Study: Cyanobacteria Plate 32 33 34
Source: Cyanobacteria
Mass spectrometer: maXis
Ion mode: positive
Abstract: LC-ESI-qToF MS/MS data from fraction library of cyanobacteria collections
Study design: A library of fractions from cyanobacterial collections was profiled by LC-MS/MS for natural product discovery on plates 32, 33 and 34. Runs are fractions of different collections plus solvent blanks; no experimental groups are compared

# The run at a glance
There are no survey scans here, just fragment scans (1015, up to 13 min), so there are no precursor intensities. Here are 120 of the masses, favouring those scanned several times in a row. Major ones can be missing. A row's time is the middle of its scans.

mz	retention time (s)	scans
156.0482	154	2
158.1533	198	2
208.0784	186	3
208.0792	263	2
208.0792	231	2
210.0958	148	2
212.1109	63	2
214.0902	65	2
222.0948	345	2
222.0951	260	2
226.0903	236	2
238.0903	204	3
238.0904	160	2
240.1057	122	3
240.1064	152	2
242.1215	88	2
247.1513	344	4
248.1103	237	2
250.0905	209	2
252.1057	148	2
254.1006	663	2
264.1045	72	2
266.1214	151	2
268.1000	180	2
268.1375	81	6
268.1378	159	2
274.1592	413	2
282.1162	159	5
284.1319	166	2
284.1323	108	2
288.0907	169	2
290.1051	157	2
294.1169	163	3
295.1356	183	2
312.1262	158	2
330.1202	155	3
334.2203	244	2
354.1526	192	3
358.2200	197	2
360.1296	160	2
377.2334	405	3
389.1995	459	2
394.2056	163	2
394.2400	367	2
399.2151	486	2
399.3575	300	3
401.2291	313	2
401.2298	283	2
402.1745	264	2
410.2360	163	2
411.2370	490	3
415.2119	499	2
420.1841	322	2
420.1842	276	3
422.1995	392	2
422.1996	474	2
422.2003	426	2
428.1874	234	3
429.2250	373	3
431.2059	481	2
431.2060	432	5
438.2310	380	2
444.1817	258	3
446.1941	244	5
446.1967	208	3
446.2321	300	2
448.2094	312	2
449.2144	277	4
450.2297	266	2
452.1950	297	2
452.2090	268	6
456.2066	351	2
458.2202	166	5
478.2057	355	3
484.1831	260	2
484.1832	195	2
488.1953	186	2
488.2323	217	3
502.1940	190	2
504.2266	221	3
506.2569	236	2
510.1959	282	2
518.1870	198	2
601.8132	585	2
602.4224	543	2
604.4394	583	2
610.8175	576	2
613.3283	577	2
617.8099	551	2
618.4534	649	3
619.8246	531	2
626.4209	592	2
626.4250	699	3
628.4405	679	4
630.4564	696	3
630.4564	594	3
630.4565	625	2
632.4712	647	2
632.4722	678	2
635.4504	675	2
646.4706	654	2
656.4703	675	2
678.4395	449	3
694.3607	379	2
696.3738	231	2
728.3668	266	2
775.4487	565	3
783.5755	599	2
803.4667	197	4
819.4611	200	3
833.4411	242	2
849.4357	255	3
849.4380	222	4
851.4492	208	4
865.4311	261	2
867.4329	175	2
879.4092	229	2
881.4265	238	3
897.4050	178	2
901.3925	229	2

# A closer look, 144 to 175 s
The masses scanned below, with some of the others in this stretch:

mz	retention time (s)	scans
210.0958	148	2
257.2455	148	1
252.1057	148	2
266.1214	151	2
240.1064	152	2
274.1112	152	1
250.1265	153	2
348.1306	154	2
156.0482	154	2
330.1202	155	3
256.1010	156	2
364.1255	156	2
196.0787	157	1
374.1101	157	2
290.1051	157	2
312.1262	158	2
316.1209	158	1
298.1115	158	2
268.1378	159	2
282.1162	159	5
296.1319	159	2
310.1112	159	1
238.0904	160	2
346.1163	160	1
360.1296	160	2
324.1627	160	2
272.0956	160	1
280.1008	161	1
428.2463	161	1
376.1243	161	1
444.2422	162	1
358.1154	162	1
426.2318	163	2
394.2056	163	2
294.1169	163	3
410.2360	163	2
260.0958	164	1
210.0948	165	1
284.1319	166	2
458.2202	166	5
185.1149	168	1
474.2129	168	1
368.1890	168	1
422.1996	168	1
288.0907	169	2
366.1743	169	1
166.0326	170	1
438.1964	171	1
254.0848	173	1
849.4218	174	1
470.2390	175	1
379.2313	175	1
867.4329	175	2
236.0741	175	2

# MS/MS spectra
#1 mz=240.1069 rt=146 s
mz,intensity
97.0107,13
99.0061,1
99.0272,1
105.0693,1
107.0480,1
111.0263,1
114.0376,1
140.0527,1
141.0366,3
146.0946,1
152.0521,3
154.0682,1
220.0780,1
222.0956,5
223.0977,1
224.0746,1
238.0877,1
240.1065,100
Likely formula C12H17NO2S ([M+H]+, ion C12H18NO2S+). Confidence 0.79.
Peak formulas, by exact mass: 240.1065: C12H18NO2S+ precursor; 224.0746: C11H14NO2S+ (CH4 lost); 222.0956: C12H16NOS+ (H2O lost); 141.0366: C7H9OS+ (C5H9NO lost); 114.0376: C5H8NS+; 111.0263: C6H7S+; 107.0480: C7H7O+; 105.0693: C8H9+; 99.0272: C5H7S+; 97.0107: C5H5S+

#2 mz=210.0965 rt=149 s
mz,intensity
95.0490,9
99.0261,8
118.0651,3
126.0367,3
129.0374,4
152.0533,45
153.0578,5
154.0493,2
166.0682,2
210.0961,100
Likely formula C11H15NOS ([M+H]+, ion C11H16NOS+). Confidence 0.73.
Peak formulas, by exact mass: 210.0961: C11H16NOS+ precursor; 129.0374: C6H9OS+ (C5H7N lost); 126.0367: C6H8NS+ (C5H8O lost); 118.0651: C8H8N+ (C3H8OS lost); 99.0261: C5H7S+; 95.0490: C6H7O+

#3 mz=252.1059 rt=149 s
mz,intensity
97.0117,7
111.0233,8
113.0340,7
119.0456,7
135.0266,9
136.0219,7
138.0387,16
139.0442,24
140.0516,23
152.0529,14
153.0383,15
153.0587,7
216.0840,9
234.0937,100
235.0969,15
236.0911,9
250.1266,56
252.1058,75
By mass alone: 113.0340 C4H5N2O2+.

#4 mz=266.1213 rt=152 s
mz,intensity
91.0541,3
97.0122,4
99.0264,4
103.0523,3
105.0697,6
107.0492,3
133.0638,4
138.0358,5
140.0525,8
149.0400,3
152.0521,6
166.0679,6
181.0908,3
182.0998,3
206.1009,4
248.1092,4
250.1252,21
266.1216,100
Likely formula C14H19NO2S ([M+H]+, ion C14H20NO2S+). Confidence 0.80.
Peak formulas, by exact mass: 266.1216: C14H20NO2S+ precursor; 248.1092: C14H18NOS+ (H2O lost); 206.1009: C12H16NS+ (C2H4O2 lost); 182.0998: C10H16NS+ (C4H4O2 lost); 181.0908: C10H15NS+•; 133.0638: C9H9O+; 107.0492: C7H7O+; 105.0697: C8H9+; 99.0264: C5H7S+; 91.0541: C7H7+

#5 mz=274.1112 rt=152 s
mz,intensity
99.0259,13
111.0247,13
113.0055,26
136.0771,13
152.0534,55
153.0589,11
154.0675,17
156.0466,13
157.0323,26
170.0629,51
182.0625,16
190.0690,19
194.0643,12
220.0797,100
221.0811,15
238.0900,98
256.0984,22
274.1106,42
Likely formula C12H19NO4S ([M+H]+, ion C12H20NO4S+). Confidence 0.81.
Peak formulas, by exact mass: 274.1106: C12H20NO4S+ precursor; 256.0984: C12H18NO3S+ (H2O lost); 238.0900: C12H16NO2S+ (2 H2O lost); 220.0797: C12H14NOS+ (3 H2O lost); 194.0643: C10H12NOS+; 190.0690: C11H12NS+; 182.0625: C9H12NOS+ (C3H8O3 lost); 170.0629: C8H12NOS+; 157.0323: C7H9O2S+; 156.0466: C7H10NOS+; 113.0055: C5H5OS+; 99.0259: C5H7S+

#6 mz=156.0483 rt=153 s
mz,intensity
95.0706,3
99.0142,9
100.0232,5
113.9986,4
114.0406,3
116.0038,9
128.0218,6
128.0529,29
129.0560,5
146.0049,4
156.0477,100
Likely formula C7H9NOS ([M+H]+, ion C7H10NOS+).

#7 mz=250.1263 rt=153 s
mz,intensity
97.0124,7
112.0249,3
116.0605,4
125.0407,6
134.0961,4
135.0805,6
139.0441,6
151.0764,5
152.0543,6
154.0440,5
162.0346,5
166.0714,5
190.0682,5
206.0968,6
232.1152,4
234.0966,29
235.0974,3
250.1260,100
Mass differences fit H2O to 232.1152. By mass alone: 134.0961 C9H12N+.

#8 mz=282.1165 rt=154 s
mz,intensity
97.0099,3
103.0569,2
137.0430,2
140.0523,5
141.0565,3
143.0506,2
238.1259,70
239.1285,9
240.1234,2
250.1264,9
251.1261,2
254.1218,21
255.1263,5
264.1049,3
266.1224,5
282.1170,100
Tentative formulas, best first: C14H20NO3S+ 0.61. The first would be C14H19NO3S as [M+H]+. Assuming C14H20NO3S+: assigned ions: 264.1049 C14H18NO2S+, 254.1218 C13H20NO2S+, 238.1259 C13H20NOS+, 97.0099 C5H5S+. Mass differences fit CO to 254.1218, CO2 to 238.1259.

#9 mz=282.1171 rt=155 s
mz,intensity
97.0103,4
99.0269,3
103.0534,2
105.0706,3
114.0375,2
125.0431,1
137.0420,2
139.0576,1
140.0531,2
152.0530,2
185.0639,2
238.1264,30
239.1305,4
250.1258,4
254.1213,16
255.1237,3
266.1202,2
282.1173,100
Tentative formulas, best first: C14H20NO3S+ 0.30. Mass differences fit CO to 254.1213, CO2 to 238.1264. By mass alone: 105.0706 C8H9+.

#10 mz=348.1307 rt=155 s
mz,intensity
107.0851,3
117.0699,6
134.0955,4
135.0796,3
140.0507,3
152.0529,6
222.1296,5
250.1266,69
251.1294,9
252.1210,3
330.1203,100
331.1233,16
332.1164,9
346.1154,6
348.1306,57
Tentative formulas, best first: C15H26NO4S2+ 0.47. Mass differences fit H2O to 330.1203. By mass alone: 117.0699 C9H9+.

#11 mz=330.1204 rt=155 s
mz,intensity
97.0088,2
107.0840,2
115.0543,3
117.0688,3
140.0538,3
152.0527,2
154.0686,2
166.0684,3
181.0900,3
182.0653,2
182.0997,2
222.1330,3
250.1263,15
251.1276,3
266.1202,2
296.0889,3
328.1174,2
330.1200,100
By mass alone: 115.0543 C9H7+.

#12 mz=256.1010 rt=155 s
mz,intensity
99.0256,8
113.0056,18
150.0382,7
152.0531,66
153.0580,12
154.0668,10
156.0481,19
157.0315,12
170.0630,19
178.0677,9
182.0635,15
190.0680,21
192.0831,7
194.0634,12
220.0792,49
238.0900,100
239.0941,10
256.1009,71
Ion formula C12H18NO3S+; adduct and structure open. Confidence 0.99.
Peak formulas, by exact mass: 256.1009: C12H18NO3S+ precursor; 238.0900: C12H16NO2S+ (H2O lost); 220.0792: C12H14NOS+ (2 H2O lost); 194.0634: C10H12NOS+ (C2H6O2 lost); 192.0831: C11H14NS+ (CH2O2 + H2O lost); 190.0680: C11H12NS+; 182.0635: C9H12NOS+ (C3H6O2 lost); 170.0630: C8H12NOS+ (C4H6O2 lost); 157.0315: C7H9O2S+ (C5H9NO lost); 156.0481: C7H10NOS+; 150.0382: C8H8NS+; 113.0056: C5H5OS+; 99.0256: C5H7S+

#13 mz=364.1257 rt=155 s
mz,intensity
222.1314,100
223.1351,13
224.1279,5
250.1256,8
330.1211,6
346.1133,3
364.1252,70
Tentative formulas, best first: C15H26NO5S2+ 0.62. The first would be C15H25NO5S2 as [M+H]+. Assuming C15H26NO5S2+: fragments: 250.1256 C14H20NOS+, 224.1279 C12H18NO3+, 222.1314 C13H20NS+.

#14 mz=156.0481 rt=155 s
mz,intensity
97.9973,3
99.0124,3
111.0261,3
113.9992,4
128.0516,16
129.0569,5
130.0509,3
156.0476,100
Tentative composition C7H10NOS+. This scan alone may not settle the call.

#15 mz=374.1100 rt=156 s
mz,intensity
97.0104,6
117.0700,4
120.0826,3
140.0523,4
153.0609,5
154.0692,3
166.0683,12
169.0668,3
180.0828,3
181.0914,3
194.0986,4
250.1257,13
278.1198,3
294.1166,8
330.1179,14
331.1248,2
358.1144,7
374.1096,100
Mass differences fit CO2 to 330.1179. By mass alone: 117.0700 C9H9+.

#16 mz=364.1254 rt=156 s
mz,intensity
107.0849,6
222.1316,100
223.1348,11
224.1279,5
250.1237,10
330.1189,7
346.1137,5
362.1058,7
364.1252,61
Tentative formulas, best first: C15H26NO5S2+ 0.26. By mass alone: 107.0849 C8H11+.

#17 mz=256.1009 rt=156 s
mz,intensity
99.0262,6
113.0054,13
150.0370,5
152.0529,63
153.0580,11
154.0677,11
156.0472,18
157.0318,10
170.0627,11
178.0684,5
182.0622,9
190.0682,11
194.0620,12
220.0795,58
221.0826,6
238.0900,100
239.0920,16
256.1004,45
Ion formula C12H18NO3S+; adduct and structure open. Confidence 0.99.
Peak formulas, by exact mass: 256.1004: C12H18NO3S+ precursor; 238.0900: C12H16NO2S+ (H2O lost); 220.0795: C12H14NOS+ (2 H2O lost); 194.0620: C10H12NOS+ (C2H6O2 lost); 190.0682: C11H12NS+; 182.0622: C9H12NOS+ (C3H6O2 lost); 170.0627: C8H12NOS+ (C4H6O2 lost); 157.0318: C7H9O2S+ (C5H9NO lost); 156.0472: C7H10NOS+; 150.0370: C8H8NS+; 113.0054: C5H5OS+; 99.0262: C5H7S+

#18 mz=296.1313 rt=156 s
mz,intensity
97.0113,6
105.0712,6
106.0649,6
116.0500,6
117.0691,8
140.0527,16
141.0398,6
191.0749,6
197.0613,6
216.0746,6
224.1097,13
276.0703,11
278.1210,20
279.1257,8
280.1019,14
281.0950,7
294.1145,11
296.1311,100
Tentative composition C15H22NO3S+. Confidence 0.76.
Peak formulas, by exact mass: 296.1311: C15H22NO3S+ precursor; 280.1019: C14H18NO3S+ (CH4 lost); 278.1210: C15H20NO2S+ (H2O lost); 191.0749: C11H13NS+•; 117.0691: C9H9+; 116.0500: C8H6N+; 106.0649: C7H8N+; 97.0113: C5H5S+

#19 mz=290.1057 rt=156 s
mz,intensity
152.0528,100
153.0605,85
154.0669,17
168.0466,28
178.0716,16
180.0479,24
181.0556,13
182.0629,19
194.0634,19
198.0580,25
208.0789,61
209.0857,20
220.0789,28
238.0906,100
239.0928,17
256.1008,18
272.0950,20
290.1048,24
Tentative composition C12H20NO5S+. This ion alone may not settle the call. Confidence 0.73.
Peak formulas, by exact mass: 290.1048: C12H20NO5S+ precursor; 272.0950: C12H18NO4S+ (H2O lost); 209.0857: C11H15NOS+•; 198.0580: C9H12NO2S+ (C3H8O3 lost); 194.0634: C10H12NOS+; 182.0629: C9H12NOS+; 181.0556: C9H11NOS+•; 180.0479: C9H10NOS+

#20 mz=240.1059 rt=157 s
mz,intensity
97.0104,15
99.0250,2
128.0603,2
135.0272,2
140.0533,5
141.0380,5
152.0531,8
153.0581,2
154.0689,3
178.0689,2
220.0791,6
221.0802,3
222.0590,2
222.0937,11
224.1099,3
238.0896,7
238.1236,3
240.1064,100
Tentative composition C12H18NO2S+. Confidence 0.70.
Structure candidates for C12H17NO2S [M+H]+, most likely first: 0.13 CC(C)(C)OC(=O)N1CCc2sccc2C1; 0.87 something else
Peak formulas, by exact mass: 240.1064: C12H18NO2S+ precursor; 222.0937: C12H16NOS+ (H2O lost); 135.0272: C8H7S+; 97.0104: C5H5S+

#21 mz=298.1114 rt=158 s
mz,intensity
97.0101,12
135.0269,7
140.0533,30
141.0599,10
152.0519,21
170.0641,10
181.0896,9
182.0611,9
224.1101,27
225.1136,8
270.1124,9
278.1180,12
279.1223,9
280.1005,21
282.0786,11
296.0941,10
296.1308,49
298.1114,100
Mass differences fit H2O to 280.1005.

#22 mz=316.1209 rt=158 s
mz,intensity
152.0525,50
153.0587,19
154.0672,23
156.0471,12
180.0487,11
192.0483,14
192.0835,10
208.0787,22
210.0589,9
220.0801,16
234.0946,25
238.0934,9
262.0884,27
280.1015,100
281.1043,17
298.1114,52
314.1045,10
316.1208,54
Tentative composition C14H22NO5S+. Confidence 0.54.
Structure candidates for C14H21NO5S [M+H]+, most likely first: 0.13 O=C(O)CCC(Nc1ccc(CCCCCO)s1)C(=O)O; 0.87 something else
Peak formulas, by exact mass: 316.1208: C14H22NO5S+ precursor; 298.1114: C14H20NO4S+ (H2O lost); 280.1015: C14H18NO3S+ (2 H2O lost); 262.0884: C14H16NO2S+ (3 H2O lost); 234.0946: C13H16NOS+; 220.0801: C12H14NOS+; 210.0589: C10H12NO2S+; 192.0835: C11H14NS+; 180.0487: C9H10NOS+; 156.0471: C7H10NOS+

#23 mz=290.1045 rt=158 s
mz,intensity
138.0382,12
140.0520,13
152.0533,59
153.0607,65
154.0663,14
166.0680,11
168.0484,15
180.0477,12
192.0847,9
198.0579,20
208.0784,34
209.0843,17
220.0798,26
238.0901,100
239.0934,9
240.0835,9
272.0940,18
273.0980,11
Tentative formulas, best first: C12H20NO5S+ 0.31. Mass differences fit H2O to 272.0940.

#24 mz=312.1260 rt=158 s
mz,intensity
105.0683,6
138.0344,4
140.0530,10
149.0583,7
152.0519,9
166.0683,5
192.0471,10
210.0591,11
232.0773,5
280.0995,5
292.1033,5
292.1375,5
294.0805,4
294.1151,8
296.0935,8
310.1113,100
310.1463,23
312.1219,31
Tentative composition C15H22NO4S+.

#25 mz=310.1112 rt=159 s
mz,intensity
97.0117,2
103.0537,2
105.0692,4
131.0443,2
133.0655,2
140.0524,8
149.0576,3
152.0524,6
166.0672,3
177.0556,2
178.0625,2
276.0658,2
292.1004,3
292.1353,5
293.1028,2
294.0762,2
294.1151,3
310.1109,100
Tentative composition C15H20NO4S+. Confidence 0.57.
Peak formulas, by exact mass: 310.1109: C15H20NO4S+ precursor; 292.1004: C15H18NO3S+ (H2O lost); 177.0556: C10H9O3+; 133.0655: C9H9O+; 105.0692: C8H9+; 103.0537: C8H7+

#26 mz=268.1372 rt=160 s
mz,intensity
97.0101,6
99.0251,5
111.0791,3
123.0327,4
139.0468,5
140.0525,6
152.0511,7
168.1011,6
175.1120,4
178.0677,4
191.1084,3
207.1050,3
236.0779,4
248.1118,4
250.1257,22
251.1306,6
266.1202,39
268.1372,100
Tentative formulas, best first: C14H22NO2S+ 0.48. Mass differences fit H2O to 250.1257.

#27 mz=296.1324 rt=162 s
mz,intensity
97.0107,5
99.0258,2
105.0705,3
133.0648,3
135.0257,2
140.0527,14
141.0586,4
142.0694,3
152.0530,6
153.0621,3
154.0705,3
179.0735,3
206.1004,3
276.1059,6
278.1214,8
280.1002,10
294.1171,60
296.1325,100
Tentative composition C15H22NO3S+.

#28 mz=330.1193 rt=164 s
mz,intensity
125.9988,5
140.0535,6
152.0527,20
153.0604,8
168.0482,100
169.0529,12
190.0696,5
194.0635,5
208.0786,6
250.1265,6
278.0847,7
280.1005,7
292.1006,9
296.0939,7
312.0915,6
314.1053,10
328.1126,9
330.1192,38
Tentative formulas, best first: C15H24NO3S2+ 0.09.

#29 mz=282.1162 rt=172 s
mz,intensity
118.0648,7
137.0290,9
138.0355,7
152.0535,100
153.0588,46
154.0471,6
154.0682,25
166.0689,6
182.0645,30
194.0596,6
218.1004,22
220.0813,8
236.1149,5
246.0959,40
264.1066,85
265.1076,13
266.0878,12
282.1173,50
Likely formula C14H19NO3S ([M+H]+, ion C14H20NO3S+). Confidence 0.92.
Peak formulas, by exact mass: 282.1173: C14H20NO3S+ precursor; 264.1066: C14H18NO2S+ (H2O lost); 246.0959: C14H16NOS+ (2 H2O lost); 218.1004: C13H16NS+ (CH2O2 + H2O lost); 182.0645: C9H12NOS+; 118.0648: C8H8N+

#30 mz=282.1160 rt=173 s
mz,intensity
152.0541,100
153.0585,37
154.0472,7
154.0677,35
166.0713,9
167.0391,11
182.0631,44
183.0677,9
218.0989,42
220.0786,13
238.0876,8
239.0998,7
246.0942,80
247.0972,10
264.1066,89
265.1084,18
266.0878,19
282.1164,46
Likely formula C14H19NO3S ([M+H]+, ion C14H20NO3S+). Confidence 0.92.
Peak formulas, by exact mass: 282.1164: C14H20NO3S+ precursor; 264.1066: C14H18NO2S+ (H2O lost); 246.0942: C14H16NOS+ (2 H2O lost); 220.0786: C12H14NOS+ (C2H6O2 lost); 218.0989: C13H16NS+ (CH2O2 + H2O lost); 182.0631: C9H12NOS+; 167.0391: C8H9NOS+•

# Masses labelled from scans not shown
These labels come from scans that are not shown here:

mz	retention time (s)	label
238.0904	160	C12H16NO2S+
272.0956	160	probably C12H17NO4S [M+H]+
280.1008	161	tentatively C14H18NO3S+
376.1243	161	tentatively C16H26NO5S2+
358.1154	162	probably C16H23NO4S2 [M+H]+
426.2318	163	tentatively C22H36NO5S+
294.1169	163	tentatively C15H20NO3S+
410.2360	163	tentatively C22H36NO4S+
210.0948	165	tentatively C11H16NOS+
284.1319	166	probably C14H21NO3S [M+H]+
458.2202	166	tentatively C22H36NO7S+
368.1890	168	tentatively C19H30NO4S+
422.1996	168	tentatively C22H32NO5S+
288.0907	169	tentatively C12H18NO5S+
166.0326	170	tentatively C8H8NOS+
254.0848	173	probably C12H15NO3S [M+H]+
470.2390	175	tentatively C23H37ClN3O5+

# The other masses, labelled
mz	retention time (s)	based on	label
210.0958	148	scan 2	probably C11H15NOS [M+H]+
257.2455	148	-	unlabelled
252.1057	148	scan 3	unlabelled
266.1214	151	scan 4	probably C14H19NO2S [M+H]+
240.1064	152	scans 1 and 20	probably C12H17NO2S [M+H]+
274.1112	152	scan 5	probably C12H19NO4S [M+H]+
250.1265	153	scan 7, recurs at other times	unlabelled (perhaps background, or a peak's tail)
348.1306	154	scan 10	unlabelled
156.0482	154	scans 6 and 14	probably C7H9NOS [M+H]+
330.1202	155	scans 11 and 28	unlabelled
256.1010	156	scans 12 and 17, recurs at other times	C12H18NO3S+ (perhaps background, or a peak's tail)
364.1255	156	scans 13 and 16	unlabelled
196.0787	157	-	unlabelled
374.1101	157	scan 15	unlabelled
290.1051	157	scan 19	tentatively C12H20NO5S+
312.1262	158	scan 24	tentatively C15H22NO4S+
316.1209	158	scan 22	tentatively C14H22NO5S+
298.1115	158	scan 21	unlabelled
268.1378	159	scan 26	unlabelled
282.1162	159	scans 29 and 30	probably C14H19NO3S [M+H]+
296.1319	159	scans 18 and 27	tentatively C15H22NO3S+
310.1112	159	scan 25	tentatively C15H20NO4S+
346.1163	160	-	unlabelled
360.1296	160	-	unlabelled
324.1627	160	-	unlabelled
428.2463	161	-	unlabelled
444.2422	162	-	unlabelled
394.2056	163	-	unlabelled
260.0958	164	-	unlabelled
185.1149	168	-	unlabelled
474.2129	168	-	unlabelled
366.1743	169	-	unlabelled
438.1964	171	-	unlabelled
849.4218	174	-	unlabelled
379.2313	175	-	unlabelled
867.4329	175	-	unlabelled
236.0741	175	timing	probably [M+H-H2O]+ of the molecule that gives 254.0848 (C12H15NO3S)

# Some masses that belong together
- At 173 s, 2 masses probably come from one molecule, C12H15NO3S: 254.0848 [M+H]+ and 236.0741 [M+H-H2O]+.